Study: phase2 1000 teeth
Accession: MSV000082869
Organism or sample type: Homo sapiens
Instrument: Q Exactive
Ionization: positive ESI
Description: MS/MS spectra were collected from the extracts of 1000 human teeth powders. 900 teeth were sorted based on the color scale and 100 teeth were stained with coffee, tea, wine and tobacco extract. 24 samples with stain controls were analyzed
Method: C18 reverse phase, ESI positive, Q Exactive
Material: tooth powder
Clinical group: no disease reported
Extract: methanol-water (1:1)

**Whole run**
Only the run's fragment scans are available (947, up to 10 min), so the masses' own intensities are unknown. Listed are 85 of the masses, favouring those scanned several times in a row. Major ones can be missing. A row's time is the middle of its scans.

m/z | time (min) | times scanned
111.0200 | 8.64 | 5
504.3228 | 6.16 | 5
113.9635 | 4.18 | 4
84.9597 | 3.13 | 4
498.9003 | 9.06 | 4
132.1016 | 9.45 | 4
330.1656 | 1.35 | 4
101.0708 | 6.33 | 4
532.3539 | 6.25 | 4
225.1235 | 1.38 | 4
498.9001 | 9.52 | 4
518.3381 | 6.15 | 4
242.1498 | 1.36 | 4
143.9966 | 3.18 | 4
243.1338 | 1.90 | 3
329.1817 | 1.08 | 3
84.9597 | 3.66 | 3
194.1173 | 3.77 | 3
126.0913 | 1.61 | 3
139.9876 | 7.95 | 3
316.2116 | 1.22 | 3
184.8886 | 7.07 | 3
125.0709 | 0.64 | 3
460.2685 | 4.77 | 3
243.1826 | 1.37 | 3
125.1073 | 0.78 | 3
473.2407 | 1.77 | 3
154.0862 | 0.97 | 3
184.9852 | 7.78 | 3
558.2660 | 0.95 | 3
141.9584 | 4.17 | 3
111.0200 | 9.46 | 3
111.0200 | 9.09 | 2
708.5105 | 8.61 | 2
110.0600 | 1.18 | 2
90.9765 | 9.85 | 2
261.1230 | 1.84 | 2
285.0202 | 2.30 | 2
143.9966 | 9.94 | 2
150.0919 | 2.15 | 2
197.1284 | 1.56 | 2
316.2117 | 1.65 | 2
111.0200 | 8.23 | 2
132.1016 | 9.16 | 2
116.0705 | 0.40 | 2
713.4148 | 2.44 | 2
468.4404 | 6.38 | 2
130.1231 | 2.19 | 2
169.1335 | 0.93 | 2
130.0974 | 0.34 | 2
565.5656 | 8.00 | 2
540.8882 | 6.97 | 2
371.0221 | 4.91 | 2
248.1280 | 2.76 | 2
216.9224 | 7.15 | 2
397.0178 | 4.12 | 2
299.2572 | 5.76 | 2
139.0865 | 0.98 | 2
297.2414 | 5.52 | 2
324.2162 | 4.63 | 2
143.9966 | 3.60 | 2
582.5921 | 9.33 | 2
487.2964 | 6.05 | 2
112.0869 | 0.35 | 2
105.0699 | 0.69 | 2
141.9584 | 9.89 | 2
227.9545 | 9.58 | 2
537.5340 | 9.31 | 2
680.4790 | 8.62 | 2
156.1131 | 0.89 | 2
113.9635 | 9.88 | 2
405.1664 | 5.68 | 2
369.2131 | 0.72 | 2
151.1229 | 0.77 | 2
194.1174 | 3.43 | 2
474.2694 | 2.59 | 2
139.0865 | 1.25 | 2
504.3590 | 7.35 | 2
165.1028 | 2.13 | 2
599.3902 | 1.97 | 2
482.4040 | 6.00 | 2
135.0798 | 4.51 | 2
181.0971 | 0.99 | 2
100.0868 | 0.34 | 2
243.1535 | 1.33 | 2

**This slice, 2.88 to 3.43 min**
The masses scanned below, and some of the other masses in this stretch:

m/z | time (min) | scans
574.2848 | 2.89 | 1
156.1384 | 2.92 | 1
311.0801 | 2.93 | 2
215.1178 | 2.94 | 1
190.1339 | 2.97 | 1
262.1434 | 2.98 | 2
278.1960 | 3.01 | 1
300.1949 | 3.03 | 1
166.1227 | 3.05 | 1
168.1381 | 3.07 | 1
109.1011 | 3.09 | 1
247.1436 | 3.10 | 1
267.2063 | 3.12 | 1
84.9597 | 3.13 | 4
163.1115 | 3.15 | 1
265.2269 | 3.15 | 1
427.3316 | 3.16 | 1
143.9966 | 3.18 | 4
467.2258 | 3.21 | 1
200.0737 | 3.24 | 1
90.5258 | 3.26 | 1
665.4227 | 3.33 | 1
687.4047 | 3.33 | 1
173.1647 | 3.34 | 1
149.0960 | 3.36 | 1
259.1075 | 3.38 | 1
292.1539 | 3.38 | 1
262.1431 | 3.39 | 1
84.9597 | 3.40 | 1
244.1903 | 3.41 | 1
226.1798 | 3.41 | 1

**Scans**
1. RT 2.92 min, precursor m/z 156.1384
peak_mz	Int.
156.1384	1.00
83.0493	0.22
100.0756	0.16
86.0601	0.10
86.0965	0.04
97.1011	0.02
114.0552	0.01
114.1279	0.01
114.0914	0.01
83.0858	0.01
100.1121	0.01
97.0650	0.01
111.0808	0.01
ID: C9H18NO+; most likely C9H17NO as [M+H]+. No structure assigned. Estimated probability 0.98.
Annotated peaks: 156.1384: precursor | 100.0756: C5H10NO+ | 97.1011: C7H13+ | 86.0965: C5H12N+ | 86.0601: C4H8NO+ | 83.0493: C5H7O+
Candidates for C9H17NO [M+H]+, with the chance of each: 3-methyl-N-(2-methylpropyl)but-2-enamide, CC(C)=CC(=O)NCC(C)C: 0.34 | N-pentylbut-2-enamide, CC=CC(=O)NCCCCC: 0.13 | none of these: 0.53

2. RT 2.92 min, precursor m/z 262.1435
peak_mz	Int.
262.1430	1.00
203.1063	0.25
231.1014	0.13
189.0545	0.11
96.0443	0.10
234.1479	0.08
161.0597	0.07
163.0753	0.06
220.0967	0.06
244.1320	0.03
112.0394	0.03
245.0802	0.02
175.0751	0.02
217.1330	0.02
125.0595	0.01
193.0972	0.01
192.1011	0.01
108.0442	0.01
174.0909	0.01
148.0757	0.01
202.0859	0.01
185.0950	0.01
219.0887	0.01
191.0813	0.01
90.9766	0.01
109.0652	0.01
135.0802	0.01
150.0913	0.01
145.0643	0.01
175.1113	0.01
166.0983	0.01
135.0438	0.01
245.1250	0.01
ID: Ion formula C15H20NO3+; adduct and structure open. Estimated probability 0.99.
Annotated peaks: 262.1430: precursor | 244.1320: C15H18NO2+ | 234.1479: C14H20NO2+ | 231.1014: C14H15O3+ | 220.0967: C12H14NO3+ | 203.1063: C13H15O2+ | 192.1011: C11H14NO2+ | 189.0545: C11H9O3+ | 175.0751: C11H11O2+ | 163.0753: C10H11O2+ | 161.0597: C10H9O2+ | 125.0595: C7H9O2+ | 112.0394: C5H6NO2+ | 108.0442: C6H6NO+ | 96.0443: C5H6NO+

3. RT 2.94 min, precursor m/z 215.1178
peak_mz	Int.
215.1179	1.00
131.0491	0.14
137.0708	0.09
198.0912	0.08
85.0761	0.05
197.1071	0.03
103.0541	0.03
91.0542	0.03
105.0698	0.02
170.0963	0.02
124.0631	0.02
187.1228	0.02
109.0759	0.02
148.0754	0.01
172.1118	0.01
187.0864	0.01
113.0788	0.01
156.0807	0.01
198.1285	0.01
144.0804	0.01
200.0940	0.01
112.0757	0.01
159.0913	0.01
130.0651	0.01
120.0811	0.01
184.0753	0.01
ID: C13H15N2O+; most likely C13H14N2O as [M+H]+. No structure assigned. Estimated probability 0.85.
Annotated peaks: 215.1179: precursor | 198.0912: C13H12NO+ | 197.1071: C13H13N2+ | 187.1228: C12H15N2+ | 187.0864: C11H11N2O+ | 172.1118: C12H14N+ | 170.0963: C12H12N+ | 156.0807: C11H10N+ | 148.0754: C9H10NO+ | 144.0804: C10H10N+ | 137.0708: C7H9N2O+ | 131.0491: C9H7O+ | 124.0631: C6H8N2O+• | 112.0757: C6H10NO+ | 109.0759: C6H9N2+ | 105.0698: C8H9+ | 103.0541: C8H7+ | 91.0542: C7H7+ | 85.0761: C4H9N2+

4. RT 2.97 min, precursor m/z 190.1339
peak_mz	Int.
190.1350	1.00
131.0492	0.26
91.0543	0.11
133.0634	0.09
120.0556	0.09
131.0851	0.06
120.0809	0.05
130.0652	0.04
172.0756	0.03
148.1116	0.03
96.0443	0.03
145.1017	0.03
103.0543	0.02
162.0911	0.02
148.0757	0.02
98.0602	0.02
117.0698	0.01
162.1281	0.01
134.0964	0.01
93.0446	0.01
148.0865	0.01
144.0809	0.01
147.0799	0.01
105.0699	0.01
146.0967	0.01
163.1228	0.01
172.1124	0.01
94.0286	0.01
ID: Best ion formula, uncertain: C11H16N3+. Estimated probability 0.76.
Annotated peaks: 190.1350: precursor | 148.1116: C10H14N+ | 148.0865: C8H10N3+ | 144.0809: C10H10N+ | 134.0964: C9H12N+ | 133.0634: C7H7N3+• | 131.0851: C10H11+ | 130.0652: C9H8N+ | 120.0809: C8H10N+ | 120.0556: C6H6N3+ | 117.0698: C9H9+ | 103.0543: C8H7+ | 93.0446: C5H5N2+ | 91.0543: C7H7+

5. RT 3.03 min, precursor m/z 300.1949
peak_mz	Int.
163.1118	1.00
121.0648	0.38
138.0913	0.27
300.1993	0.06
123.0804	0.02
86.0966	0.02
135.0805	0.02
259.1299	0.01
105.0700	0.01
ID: C19H26NO2+; most likely C19H25NO2 as [M+H]+. No structure assigned. Estimated probability 0.89.
Annotated peaks: 163.1118: C11H15O+ | 138.0913: C8H12NO+ | 121.0648: C8H9O+

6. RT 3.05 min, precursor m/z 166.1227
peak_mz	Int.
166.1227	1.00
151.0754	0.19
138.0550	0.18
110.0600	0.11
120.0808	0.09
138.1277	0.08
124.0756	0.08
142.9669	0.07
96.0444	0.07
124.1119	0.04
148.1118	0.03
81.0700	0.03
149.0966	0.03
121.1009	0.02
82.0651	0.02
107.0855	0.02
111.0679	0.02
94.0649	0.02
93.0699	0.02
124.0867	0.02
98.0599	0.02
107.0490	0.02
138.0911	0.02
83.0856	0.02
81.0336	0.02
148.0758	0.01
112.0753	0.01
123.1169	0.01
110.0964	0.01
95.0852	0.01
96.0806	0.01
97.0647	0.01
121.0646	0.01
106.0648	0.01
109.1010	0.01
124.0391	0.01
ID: Ion formula C10H16NO+; adduct and structure open. Estimated probability 0.99.
Annotated peaks: 166.1227: precursor | 149.0966: C10H13O+ | 148.1118: C10H14N+ | 138.1277: C9H16N+ | 138.0911: C8H12NO+ | 124.1119: C8H14N+ | 124.0756: C7H10NO+ | 123.1169: C9H15+ | 121.1009: C9H13+ | 120.0808: C8H10N+ | 112.0753: C6H10NO+ | 110.0964: C7H12N+ | 110.0600: C6H8NO+ | 107.0855: C8H11+ | 107.0490: C7H7O+ | 98.0599: C5H8NO+ | 96.0444: C5H6NO+ | 94.0649: C6H8N+ | 93.0699: C7H9+ | 83.0856: C6H11+ | 82.0651: C5H8N+ | 81.0700: C6H9+ | 81.0336: C5H5O+

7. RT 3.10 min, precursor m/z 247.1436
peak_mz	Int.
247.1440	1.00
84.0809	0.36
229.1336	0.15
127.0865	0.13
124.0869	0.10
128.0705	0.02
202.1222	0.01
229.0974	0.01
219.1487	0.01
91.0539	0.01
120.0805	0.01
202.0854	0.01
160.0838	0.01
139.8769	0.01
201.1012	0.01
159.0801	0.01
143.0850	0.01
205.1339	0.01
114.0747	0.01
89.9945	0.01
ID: Ion formula C14H19N2O2+; adduct and structure open. Estimated probability 0.99.
Annotated peaks: 247.1440: precursor | 229.1336: C14H17N2O+ | 128.0705: C6H10NO2+ | 127.0865: C6H11N2O+ | 84.0809: C5H10N+

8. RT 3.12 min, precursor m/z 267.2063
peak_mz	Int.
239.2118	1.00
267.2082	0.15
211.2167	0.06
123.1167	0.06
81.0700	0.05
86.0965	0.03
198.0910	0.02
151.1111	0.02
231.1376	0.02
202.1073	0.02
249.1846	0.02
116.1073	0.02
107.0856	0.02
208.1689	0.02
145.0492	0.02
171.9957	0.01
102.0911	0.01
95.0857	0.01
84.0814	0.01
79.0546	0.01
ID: Ion formula C15H27N2O2+; adduct and structure open. Estimated probability 0.99.
Annotated peaks: 267.2082: precursor | 239.2118: C14H27N2O+ | 211.2167: C13H27N2+ | 123.1167: C9H15+ | 81.0700: C6H9+

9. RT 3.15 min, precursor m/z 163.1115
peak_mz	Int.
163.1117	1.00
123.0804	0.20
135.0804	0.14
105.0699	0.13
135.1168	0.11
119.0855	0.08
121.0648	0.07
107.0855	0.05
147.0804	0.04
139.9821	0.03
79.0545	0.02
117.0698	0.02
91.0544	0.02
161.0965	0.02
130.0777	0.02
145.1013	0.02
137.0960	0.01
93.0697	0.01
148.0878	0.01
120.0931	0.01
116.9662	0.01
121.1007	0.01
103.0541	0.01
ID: Ion formula C11H15O+; adduct and structure open. Estimated probability 1.00.
Annotated peaks: 163.1117: precursor | 147.0804: C10H11O+ | 145.1013: C11H13+ | 137.0960: C9H13O+ | 135.1168: C10H15+ | 135.0804: C9H11O+ | 123.0804: C8H11O+ | 121.1007: C9H13+ | 121.0648: C8H9O+ | 119.0855: C9H11+ | 117.0698: C9H9+ | 107.0855: C8H11+ | 105.0699: C8H9+ | 93.0697: C7H9+ | 91.0544: C7H7+ | 79.0545: C6H7+

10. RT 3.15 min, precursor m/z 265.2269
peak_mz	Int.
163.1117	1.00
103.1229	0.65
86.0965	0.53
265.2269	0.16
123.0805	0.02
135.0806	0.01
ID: Ion formula C16H29N2O+; adduct and structure open. Estimated probability 0.97.
Annotated peaks: 265.2269: precursor | 163.1117: C11H15O+ | 103.1229: C5H15N2+ | 86.0965: C5H12N+

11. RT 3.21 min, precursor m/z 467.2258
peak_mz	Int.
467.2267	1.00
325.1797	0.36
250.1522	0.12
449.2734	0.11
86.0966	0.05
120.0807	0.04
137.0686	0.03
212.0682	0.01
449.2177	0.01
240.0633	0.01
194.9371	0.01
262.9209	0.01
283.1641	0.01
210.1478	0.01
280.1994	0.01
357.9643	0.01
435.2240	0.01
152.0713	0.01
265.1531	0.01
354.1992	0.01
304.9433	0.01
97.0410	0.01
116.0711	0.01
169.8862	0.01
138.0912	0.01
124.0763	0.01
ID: By mass alone: 120.0807 C8H10N+, 86.0966 C5H12N+.

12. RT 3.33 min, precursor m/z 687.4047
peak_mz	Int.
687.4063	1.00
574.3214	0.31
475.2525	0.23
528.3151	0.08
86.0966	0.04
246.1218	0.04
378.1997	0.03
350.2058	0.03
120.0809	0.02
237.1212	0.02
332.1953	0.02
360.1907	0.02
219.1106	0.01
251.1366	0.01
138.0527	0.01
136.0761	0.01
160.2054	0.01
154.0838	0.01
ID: C33H56N6NaO8+; most likely C33H56N6O8 as [M+Na]+. No structure assigned. Estimated probability 0.97. Likely class: Polypeptides.
Annotated peaks: 687.4063: precursor | 246.1218: C11H17N3NaO2+ | 237.1212: C10H18N2NaO3+ | 120.0809: C8H10N+ | 86.0966: C5H12N+

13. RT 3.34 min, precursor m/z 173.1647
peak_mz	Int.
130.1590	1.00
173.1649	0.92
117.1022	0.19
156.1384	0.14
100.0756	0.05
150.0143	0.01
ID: C9H21N2O+; most likely C9H20N2O as [M+H]+. No structure assigned. Estimated probability 0.99. Likely class: Organic carbonic acids and derivatives.
Annotated peaks: 173.1649: precursor | 156.1384: C9H18NO+ | 130.1590: C8H20N+ | 117.1022: C5H13N2O+ | 100.0756: C5H10NO+
Candidates for C9H20N2O [M+H]+, with the chance of each: 1,1-dibutylurea, CCCCN(CCCC)C(N)=O: 0.46 | none of these: 0.54

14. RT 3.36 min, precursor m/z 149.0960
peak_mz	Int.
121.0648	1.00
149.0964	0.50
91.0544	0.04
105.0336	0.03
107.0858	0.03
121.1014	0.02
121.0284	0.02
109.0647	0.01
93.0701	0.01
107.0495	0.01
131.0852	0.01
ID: Ion formula C10H13O+; adduct and structure open. Estimated probability 1.00.
Annotated peaks: 149.0964: precursor | 121.0648: C8H9O+ | 91.0544: C7H7+

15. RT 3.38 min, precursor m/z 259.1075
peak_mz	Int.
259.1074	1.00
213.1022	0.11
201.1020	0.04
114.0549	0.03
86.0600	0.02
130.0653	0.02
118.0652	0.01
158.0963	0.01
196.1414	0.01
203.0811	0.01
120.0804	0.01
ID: Ion formula C14H15N2O3+; adduct and structure open. Estimated probability 0.99.
Annotated peaks: 259.1074: precursor | 213.1022: C13H13N2O+ | 203.0811: C11H11N2O2+ | 201.1020: C12H13N2O+ | 158.0963: C11H12N+ | 130.0653: C9H8N+ | 120.0804: C8H10N+ | 118.0652: C8H8N+ | 114.0549: C5H8NO2+ | 86.0600: C4H8NO+

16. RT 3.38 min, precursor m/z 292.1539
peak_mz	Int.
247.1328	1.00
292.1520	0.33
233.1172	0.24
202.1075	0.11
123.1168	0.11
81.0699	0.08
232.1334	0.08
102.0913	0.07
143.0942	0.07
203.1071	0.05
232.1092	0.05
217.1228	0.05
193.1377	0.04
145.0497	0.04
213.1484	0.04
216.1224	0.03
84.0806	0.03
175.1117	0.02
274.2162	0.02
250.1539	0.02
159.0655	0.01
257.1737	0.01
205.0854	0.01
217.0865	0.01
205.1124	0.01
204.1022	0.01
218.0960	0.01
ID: Best ion formula, uncertain: C16H22NO4+. Estimated probability 0.81.
Annotated peaks: 292.1520: precursor | 247.1328: C15H19O3+ | 233.1172: C14H17O3+ | 232.1334: C14H18NO2+ | 217.1228: C14H17O2+ | 203.1071: C13H15O2+ | 202.1075: C9H16NO4+ | 145.0497: C6H9O4+ | 123.1168: C9H15+ | 102.0913: C5H12NO+ | 81.0699: C6H9+

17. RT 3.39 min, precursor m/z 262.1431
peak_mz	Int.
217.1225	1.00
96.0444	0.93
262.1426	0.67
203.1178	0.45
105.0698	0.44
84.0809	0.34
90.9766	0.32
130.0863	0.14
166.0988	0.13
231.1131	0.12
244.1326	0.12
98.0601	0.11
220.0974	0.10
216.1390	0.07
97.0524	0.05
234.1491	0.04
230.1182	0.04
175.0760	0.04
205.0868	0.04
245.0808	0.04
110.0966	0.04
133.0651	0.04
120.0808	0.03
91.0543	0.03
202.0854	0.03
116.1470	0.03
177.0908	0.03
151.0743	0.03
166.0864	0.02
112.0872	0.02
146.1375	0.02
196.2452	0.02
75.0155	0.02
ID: C15H20NO3+; most likely C15H19NO3 as [M+H]+. No structure assigned. Estimated probability 0.95. Likely class: Carboxylic acids and derivatives.
Annotated peaks: 262.1426: precursor | 244.1326: C15H18NO2+ | 234.1491: C14H20NO2+ | 230.1182: C14H16NO2+ | 220.0974: C12H14NO3+ | 217.1225: C14H17O2+ | 216.1390: C14H18NO+ | 205.0868: C12H13O3+ | 175.0760: C11H11O2+ | 166.0988: C10H14O2+• | 130.0863: C6H12NO2+ | 105.0698: C8H9+ | 98.0601: C5H8NO+ | 96.0444: C5H6NO+ | 84.0809: C5H10N+
Candidates for C15H19NO3 [M+H]+, with the chance of each: 1-(3-phenylpropanoylamino)cyclopentane-1-carboxylic acid, O=C(CCc1ccccc1)NC1(C(=O)O)CCCC1: 0.44 | 2-(3-phenylpropanoylamino)hex-5-enoic acid, C=CCCC(NC(=O)CCc1ccccc1)C(=O)O: 0.06 | none of these: 0.50

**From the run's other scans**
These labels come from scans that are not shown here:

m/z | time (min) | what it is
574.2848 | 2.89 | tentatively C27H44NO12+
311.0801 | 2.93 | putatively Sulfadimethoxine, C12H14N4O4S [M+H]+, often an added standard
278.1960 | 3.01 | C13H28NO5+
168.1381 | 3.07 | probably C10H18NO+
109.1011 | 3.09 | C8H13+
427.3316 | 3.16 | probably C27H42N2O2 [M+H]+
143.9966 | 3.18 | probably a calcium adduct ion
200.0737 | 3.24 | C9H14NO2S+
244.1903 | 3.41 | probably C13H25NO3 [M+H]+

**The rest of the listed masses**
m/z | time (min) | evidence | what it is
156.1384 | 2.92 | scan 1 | probably C9H17NO [M+H]+
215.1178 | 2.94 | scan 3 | probably C13H14N2O [M+H]+
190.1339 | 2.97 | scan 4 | tentatively C11H16N3+
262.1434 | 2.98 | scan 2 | C15H20NO3+
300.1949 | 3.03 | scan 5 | probably C19H25NO2 [M+H]+
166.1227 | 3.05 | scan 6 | C10H16NO+
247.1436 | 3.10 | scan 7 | C14H19N2O2+
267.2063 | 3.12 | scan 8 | C15H27N2O2+
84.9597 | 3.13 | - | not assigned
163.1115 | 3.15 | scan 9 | C11H15O+
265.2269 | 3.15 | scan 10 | C16H29N2O+
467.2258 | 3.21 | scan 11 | not assigned
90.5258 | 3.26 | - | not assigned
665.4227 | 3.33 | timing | probably [M+H]+ of the molecule that gives 687.4047 (C33H56N6O8)
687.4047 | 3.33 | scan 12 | probably C33H56N6O8 [M+Na]+
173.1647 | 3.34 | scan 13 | probably C9H20N2O [M+H]+
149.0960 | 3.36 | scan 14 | C10H13O+
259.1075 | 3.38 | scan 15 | C14H15N2O3+
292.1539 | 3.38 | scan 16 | tentatively C16H22NO4+
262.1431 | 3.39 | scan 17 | probably C15H19NO3 [M+H]+
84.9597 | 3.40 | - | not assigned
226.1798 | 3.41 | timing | probably [M+H-H2O]+ of the molecule that gives 244.1903 (C13H25NO3)

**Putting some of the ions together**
- At 3.33 min, 2 masses probably come from one molecule, C33H56N6O8: 687.4047 [M+Na]+ and 665.4227 [M+H]+.
- At 3.41 min, 2 masses probably come from one molecule, C13H25NO3: 244.1903 [M+H]+ and 226.1798 [M+H-H2O]+.